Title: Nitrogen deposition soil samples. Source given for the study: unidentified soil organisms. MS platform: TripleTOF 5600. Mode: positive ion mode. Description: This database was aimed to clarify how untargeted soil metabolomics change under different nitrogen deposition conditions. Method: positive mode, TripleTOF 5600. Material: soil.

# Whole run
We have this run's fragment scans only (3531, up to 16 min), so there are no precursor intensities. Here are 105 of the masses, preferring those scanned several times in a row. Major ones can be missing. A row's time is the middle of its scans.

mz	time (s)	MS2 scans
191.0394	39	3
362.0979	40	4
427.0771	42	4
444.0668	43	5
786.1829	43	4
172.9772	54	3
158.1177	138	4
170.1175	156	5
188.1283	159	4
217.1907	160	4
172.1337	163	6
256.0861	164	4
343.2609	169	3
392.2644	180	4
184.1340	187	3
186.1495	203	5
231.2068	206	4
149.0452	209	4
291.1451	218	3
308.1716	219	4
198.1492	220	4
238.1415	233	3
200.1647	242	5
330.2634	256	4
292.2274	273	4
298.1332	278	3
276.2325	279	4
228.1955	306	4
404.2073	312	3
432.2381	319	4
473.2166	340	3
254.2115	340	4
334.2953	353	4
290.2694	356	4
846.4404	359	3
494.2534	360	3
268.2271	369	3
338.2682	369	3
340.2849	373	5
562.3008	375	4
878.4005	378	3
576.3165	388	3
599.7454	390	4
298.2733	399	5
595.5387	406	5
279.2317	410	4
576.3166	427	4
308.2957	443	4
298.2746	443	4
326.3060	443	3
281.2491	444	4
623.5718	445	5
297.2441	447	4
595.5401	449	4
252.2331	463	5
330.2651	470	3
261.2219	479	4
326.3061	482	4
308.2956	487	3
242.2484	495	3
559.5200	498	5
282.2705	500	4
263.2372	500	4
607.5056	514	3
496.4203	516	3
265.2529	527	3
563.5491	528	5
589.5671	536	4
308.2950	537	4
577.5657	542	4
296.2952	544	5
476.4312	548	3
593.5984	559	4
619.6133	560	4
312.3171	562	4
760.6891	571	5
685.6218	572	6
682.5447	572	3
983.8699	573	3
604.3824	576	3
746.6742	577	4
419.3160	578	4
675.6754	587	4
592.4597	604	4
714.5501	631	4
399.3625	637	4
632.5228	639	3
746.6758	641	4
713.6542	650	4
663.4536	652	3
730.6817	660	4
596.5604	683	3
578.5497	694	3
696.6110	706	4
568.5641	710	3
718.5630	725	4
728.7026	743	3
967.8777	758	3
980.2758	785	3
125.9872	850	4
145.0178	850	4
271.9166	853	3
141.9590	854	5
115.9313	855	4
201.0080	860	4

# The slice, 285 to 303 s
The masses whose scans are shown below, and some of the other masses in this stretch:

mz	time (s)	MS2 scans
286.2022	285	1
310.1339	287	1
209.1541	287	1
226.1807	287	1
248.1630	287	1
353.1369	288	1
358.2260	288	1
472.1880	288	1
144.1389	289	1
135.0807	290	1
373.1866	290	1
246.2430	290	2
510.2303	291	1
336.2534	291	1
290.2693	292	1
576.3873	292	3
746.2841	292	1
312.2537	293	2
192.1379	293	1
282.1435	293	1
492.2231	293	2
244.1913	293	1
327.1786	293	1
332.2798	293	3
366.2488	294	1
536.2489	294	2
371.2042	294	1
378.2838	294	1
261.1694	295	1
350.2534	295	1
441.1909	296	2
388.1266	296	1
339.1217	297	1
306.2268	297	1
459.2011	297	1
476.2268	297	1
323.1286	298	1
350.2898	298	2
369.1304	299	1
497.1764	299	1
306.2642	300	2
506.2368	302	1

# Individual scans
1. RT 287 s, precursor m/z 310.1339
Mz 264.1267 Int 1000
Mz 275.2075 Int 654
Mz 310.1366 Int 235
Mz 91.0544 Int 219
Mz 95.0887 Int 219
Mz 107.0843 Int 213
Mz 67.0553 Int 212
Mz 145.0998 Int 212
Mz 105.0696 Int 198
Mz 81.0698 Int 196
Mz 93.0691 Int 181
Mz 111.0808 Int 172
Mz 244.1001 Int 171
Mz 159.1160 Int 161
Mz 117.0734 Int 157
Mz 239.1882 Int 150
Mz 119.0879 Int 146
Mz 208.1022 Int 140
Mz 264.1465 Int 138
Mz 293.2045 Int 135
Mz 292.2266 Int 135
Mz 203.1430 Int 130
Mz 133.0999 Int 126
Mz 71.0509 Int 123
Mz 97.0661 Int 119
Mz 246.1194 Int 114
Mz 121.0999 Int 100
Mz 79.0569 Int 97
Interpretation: Losses from the precursor: CH2O2 + H2O to 246.1194. Small ions: 97.0661 C6H9O+, 91.0544 C7H7+, 81.0698 C6H9+, 67.0553 C5H7+. Possible markers: 91.0544 (benzyl or tropylium).

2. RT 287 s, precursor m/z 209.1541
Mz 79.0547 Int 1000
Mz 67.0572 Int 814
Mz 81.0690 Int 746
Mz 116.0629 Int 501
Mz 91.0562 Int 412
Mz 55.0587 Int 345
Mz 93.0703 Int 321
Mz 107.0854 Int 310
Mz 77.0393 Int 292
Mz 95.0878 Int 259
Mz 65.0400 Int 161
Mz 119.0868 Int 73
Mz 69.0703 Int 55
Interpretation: Composition C13H21O2+; not identified further. Estimated probability 1.00.
Peak formulas, by exact mass:
119.0868 C9H11+ (loss of C4H10O2)
107.0854 C8H11+ (loss of C5H10O2)
93.0703 C7H9+ (loss of C6H12O2)
81.0690 C6H9+ (loss of C7H12O2)
79.0547 C6H7+ (loss of C7H14O2)
77.0393 C6H5+ (loss of C7H16O2)
69.0703 C5H9+ (loss of C8H12O2)
65.0400 C5H5+ (loss of C8H16O2)

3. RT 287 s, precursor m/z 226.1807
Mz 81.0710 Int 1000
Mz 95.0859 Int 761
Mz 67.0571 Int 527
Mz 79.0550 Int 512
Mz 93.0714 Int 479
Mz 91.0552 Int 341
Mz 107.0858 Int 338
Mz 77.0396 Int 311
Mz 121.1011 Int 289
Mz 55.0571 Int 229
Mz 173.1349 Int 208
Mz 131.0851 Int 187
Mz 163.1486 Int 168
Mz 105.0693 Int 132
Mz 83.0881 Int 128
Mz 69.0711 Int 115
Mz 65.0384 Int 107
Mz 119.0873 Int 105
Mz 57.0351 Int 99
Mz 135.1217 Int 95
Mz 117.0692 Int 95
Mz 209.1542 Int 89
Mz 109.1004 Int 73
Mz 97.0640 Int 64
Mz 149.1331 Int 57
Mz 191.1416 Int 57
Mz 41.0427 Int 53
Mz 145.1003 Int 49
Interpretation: Composition C13H24NO2+; not identified further. Estimated probability 1.00.
Peak formulas, by exact mass:
209.1542 C13H21O2+ (loss of NH3)
163.1486 C12H19+ (loss of CH5NO2)
149.1331 C11H17+ (loss of C2H7NO2)
145.1003 C11H13+
131.0851 C10H11+
121.1011 C9H13+ (loss of C4H11NO2)
117.0692 C9H9+
109.1004 C8H13+ (loss of C5H11NO2)
107.0858 C8H11+ (loss of C5H13NO2)
105.0693 C8H9+
97.0640 C6H9O+ (loss of C7H15NO)
95.0859 C7H11+ (loss of C6H13NO2)
91.0552 C7H7+
81.0710 C6H9+ (loss of C7H15NO2)
79.0550 C6H7+ (loss of C7H17NO2)
77.0396 C6H5+
69.0711 C5H9+ (loss of C8H15NO2)
65.0384 C5H5+ (loss of C8H19NO2)

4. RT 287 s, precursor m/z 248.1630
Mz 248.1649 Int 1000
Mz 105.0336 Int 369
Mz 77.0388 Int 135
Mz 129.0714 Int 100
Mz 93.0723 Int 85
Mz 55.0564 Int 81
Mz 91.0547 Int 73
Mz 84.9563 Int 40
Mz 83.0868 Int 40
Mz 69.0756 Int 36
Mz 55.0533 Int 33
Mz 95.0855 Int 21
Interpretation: Composition C13H23NNaO2+; not identified further. Another ion of the same compound would help confirm this. Estimated probability 0.98.
Peak formulas, by exact mass:
248.1649 precursor
129.0714 C10H9+
105.0336 C7H5O+
95.0855 C7H11+ (loss of C6H12NNaO2)
91.0547 C7H7+
83.0868 C6H11+ (loss of C7H12NNaO2)
77.0388 C6H5+
55.0533 C4H7+ (loss of C9H16NNaO2)

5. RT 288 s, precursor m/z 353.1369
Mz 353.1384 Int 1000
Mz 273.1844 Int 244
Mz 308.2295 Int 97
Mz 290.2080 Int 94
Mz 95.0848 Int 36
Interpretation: Composition C19H22NaO5+; not identified further. Another ion of the same compound would help confirm this.

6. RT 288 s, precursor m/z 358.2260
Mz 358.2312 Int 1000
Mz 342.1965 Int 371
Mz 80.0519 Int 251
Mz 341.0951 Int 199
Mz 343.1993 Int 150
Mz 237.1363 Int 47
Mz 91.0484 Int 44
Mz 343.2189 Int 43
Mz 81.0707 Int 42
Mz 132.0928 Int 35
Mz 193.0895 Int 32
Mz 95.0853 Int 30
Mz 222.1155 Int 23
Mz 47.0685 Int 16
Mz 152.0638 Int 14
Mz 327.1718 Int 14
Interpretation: Small ions: 95.0853 C7H11+, 81.0707 C6H9+.

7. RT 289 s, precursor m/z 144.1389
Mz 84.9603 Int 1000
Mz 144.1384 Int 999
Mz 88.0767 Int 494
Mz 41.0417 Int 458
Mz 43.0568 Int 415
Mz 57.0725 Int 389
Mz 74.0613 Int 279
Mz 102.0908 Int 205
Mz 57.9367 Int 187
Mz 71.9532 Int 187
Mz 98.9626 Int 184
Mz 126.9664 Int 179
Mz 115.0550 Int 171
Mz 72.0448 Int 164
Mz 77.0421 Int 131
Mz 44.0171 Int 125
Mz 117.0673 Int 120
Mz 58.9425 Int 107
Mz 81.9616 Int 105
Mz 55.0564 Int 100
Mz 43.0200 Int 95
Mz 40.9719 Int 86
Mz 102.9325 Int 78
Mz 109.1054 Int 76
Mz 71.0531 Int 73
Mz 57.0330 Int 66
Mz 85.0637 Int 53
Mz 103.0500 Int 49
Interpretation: Composition C8H18NO+; not identified further. Much of the strong signal is not assigned to this ion.

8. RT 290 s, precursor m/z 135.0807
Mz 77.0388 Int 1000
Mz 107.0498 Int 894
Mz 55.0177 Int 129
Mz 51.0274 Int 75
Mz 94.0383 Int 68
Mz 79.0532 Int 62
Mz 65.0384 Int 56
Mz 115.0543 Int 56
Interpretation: Composition C9H11O+; not identified further. Estimated probability 1.00.
Peak formulas, by exact mass:
107.0498 C7H7O+ (loss of C2H4)
79.0532 C6H7+ (loss of C3H4O)
77.0388 C6H5+ (loss of C3H6O)
65.0384 C5H5+ (loss of C4H6O)
55.0177 C3H3O+ (loss of C6H8)

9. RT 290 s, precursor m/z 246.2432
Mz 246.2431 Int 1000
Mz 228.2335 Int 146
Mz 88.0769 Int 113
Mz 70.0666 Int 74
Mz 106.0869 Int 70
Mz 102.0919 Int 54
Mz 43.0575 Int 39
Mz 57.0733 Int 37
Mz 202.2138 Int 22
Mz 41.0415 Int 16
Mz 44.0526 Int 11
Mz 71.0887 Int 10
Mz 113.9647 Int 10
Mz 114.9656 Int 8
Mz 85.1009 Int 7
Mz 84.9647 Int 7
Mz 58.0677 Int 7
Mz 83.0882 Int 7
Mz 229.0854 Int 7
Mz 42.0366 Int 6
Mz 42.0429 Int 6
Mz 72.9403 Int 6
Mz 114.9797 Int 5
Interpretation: Composition C14H32NO2+; not identified further. This scan alone may not settle the call. Estimated probability 0.97.
Peak formulas, by exact mass:
246.2431 precursor
228.2335 C14H30NO+ (loss of H2O)
106.0869 C4H12NO2+ (loss of C10H20)
102.0919 C5H12NO+ (loss of C9H20O)
88.0769 C4H10NO+ (loss of C10H22O)
85.1009 C6H13+ (loss of C8H19NO2)
Ranked candidates:
2-[decyl(2-hydroxyethyl)amino]ethanol, CCCCCCCCCCN(CCO)CCO as [M+H]+, p=47%
Myristic acid, CCCCCCCCCCCCCC(=O)O as [M+NH4]+, p=15%
2-[2-hydroxyethyl(8-methylnonyl)amino]ethanol, CC(C)CCCCCCCN(CCO)CCO as [M+H]+, p=3%
none of these, p=35%

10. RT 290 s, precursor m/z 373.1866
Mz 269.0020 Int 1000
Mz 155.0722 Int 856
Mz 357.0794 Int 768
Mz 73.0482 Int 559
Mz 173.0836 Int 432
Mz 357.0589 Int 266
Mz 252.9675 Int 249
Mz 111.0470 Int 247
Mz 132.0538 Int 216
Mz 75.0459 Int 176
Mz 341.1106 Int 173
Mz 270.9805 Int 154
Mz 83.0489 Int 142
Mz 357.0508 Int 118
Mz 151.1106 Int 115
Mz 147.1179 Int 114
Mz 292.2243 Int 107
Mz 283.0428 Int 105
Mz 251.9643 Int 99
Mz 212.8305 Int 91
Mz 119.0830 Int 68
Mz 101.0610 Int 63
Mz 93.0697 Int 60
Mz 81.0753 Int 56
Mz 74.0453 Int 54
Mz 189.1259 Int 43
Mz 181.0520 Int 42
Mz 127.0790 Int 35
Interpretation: Small ions: 147.1179 C11H15+, 101.0610 C5H9O2+, 93.0697 C7H9+.

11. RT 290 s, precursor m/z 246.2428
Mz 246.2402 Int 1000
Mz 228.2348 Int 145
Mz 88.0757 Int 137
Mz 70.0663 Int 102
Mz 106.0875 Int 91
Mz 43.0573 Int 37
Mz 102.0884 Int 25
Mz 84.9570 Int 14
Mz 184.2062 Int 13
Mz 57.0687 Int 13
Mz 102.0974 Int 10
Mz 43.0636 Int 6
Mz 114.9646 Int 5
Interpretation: Small ions: 106.0875 C4H12NO2+, 88.0757 C4H10NO+.

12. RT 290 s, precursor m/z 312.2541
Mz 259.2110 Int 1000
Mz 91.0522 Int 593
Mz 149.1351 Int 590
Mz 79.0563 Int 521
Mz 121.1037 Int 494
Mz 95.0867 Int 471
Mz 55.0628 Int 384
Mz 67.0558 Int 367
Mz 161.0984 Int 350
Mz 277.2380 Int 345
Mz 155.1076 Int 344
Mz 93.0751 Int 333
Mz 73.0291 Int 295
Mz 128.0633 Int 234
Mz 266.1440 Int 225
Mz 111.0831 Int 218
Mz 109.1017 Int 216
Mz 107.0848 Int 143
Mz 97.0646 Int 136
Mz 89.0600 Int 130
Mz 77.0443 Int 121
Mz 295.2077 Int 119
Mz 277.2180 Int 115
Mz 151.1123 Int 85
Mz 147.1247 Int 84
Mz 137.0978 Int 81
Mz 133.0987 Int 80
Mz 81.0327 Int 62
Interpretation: Composition C18H34NO3+; not identified further. Much of the strong signal is not assigned to this ion.

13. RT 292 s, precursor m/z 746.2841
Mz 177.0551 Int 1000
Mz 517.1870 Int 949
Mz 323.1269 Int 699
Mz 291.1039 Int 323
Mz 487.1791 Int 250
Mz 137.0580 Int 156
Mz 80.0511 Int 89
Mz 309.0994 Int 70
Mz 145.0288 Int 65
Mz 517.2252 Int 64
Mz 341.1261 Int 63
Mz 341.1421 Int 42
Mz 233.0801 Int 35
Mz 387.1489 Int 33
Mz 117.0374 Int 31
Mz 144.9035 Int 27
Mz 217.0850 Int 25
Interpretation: Composition C40H44NO13+; not identified further. Estimated probability 0.98.
Peak formulas, by exact mass:
517.1870 C30H29O8+
323.1269 C20H19O4+
309.0994 C15H17O7+
291.1039 C19H15O3+
177.0551 C10H9O3+
145.0288 C9H5O2+

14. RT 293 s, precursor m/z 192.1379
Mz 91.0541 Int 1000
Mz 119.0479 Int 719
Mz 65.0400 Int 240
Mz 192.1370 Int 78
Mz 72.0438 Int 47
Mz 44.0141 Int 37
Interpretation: Composition C12H18NO+; not identified further. Estimated probability 1.00. Class: Benzene and substituted derivatives.
Peak formulas, by exact mass:
192.1370 precursor
91.0541 C7H7+ (loss of C5H11NO)
72.0438 C3H6NO+ (loss of C9H12)
65.0400 C5H5+ (loss of C7H13NO)

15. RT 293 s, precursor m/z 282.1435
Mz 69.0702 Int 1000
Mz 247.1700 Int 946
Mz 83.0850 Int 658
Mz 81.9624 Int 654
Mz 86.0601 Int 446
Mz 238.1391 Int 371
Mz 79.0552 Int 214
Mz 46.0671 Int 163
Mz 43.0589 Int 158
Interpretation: Small ions: 86.0601 C4H8NO+, 83.0850 C6H11+, 79.0552 C6H7+, 69.0702 C5H9+.

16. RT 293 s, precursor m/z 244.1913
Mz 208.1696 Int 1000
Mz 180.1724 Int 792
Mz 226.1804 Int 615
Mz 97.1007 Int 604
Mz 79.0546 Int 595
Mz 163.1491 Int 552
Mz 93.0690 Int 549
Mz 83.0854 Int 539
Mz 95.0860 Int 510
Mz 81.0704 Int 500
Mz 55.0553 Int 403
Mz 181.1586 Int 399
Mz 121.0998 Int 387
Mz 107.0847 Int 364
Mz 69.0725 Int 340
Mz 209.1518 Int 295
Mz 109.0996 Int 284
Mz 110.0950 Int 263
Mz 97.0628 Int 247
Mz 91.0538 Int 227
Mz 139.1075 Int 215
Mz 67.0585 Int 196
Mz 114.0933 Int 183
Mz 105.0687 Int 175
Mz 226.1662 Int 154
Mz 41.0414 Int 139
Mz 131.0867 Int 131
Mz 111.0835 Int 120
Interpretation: Likely formula C13H25NO3 ([M+H]+, ion C13H26NO3+). Estimated probability 0.99. Class: Fatty Acyls.
Peak formulas, by exact mass:
226.1804 C13H24NO2+ (loss of H2O)
208.1696 C13H22NO+ (loss of 2 H2O)
181.1586 C12H21O+ (loss of CH5NO2)
163.1491 C12H19+
131.0867 C10H11+
107.0847 C8H11+
97.1007 C7H13+ (loss of C6H13NO3)
95.0860 C7H11+ (loss of C6H15NO3)
93.0690 C7H9+
91.0538 C7H7+
83.0854 C6H11+ (loss of C7H15NO3)
81.0704 C6H9+ (loss of C7H17NO3)
79.0546 C6H7+
55.0553 C4H7+ (loss of C9H19NO3)
Ranked candidates for C13H25NO3 [M+H]+:
13-amino-13-oxotridecanoic acid, NC(=O)CCCCCCCCCCCC(=O)O (in silico), p=19%
13-amino-8-oxotridecanoic acid, NCCCCCC(=O)CCCCCCC(=O)O, p=5%
none of these, p=76%

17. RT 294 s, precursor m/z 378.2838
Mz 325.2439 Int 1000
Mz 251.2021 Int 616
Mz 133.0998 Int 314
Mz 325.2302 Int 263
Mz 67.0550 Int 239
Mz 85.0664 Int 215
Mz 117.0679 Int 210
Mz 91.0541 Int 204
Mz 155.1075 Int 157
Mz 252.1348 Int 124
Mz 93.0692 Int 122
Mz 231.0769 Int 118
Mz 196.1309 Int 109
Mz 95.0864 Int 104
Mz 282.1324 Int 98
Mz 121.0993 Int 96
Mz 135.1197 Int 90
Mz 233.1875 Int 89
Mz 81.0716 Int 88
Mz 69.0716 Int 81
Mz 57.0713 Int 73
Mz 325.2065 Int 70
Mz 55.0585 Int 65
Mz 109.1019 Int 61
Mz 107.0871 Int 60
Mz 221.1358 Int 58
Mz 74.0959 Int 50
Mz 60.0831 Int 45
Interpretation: Small ions: 109.1019 C8H13+, 95.0864 C7H11+, 91.0541 C7H7+, 74.0959 C4H12N+, 67.0550 C5H7+, 57.0713 C4H9+. Possible markers: 91.0541 (benzyl or tropylium).

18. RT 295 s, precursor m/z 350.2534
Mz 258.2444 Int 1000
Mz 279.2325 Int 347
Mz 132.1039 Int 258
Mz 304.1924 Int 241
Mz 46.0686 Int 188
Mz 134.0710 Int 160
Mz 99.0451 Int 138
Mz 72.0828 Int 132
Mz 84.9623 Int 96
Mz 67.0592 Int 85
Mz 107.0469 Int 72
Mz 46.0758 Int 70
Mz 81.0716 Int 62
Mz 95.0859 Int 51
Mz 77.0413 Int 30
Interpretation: Small ions: 99.0451 C5H7O2+, 95.0859 C7H11+.

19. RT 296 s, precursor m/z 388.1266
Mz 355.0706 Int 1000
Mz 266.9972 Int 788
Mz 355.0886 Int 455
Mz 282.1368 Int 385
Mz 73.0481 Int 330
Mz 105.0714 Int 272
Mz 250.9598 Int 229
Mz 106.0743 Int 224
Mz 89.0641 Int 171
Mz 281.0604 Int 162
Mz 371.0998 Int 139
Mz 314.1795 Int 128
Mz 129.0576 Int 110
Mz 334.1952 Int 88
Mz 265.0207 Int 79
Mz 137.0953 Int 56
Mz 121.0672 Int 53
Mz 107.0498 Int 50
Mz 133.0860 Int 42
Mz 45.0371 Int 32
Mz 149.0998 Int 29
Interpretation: Losses from the precursor: NH3 to 371.0998. Small ions: 105.0714 C8H9+.

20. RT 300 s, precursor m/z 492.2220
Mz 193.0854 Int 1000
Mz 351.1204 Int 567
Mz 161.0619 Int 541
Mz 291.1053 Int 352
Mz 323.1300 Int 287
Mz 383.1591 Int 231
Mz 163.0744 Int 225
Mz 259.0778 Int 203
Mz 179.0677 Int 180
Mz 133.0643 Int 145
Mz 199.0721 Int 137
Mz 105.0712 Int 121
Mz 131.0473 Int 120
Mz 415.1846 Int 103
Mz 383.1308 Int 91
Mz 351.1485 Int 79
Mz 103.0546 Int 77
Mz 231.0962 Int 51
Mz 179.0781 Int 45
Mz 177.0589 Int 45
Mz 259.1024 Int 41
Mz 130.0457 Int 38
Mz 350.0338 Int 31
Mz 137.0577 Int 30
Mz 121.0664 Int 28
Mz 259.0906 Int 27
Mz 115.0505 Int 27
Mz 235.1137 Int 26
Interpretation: Composition C25H34NO9+; not identified further. Another ion of the same compound would help confirm this.

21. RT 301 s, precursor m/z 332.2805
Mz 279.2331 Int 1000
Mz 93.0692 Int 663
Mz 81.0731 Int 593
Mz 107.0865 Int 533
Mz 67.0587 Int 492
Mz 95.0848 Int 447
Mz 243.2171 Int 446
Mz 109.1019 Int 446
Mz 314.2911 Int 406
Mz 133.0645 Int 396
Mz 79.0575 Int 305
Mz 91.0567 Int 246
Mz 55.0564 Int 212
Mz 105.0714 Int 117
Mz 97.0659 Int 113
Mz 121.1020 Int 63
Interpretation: Likely formula C18H34O4 ([M+NH4]+, ion C18H38NO4+). Estimated probability 0.70.
Peak formulas, by exact mass:
279.2331 C18H31O2+ (loss of 2 H2O + NH3)
133.0645 C9H9O+
121.1020 C9H13+
109.1019 C8H13+
107.0865 C8H11+
97.0659 C6H9O+
95.0848 C7H11+
93.0692 C7H9+

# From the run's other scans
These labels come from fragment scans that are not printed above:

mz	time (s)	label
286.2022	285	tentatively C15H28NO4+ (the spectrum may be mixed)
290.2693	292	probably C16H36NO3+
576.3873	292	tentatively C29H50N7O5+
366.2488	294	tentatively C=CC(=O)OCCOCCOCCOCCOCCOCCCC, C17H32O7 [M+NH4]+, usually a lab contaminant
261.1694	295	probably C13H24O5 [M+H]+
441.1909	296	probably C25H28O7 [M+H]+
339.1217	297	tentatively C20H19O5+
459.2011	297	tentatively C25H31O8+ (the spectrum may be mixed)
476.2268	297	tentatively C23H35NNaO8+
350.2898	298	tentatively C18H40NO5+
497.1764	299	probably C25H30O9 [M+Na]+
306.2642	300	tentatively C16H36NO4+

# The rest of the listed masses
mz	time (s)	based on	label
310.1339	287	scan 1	no label
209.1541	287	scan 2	C13H21O2+
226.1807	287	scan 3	C13H24NO2+
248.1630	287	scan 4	probably C13H23NNaO2+
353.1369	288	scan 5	probably C19H22NaO5+
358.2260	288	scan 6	no label
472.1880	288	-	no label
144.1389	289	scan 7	probably C8H18NO+ (the spectrum may be mixed)
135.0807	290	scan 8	C9H11O+
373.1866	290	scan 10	no label
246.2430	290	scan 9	probably C14H32NO2+
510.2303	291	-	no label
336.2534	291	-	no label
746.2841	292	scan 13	C40H44NO13+
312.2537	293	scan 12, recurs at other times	probably C18H34NO3+ (the spectrum may be mixed) (perhaps background, or a peak's tail)
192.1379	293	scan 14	C12H18NO+
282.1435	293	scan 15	no label
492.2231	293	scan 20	probably C25H34NO9+
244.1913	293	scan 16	probably C13H25NO3 [M+H]+
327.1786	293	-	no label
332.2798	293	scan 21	probably C18H34O4 [M+NH4]+
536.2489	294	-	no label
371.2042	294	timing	probably [M+Na]+ of the molecule that gives 366.2488 (tentatively C=CC(=O)OCCOCCOCCOCCOCCOCCCC), usually a lab contaminant
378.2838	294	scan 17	no label
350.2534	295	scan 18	no label
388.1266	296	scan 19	no label
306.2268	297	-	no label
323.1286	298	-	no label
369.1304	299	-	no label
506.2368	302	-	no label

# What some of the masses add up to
- At 294 s, 2 masses probably come from one molecule, tentatively C=CC(=O)OCCOCCOCCOCCOCCOCCCC (C17H32O7), usually a lab contaminant: 366.2488 [M+NH4]+ and 371.2042 [M+Na]+.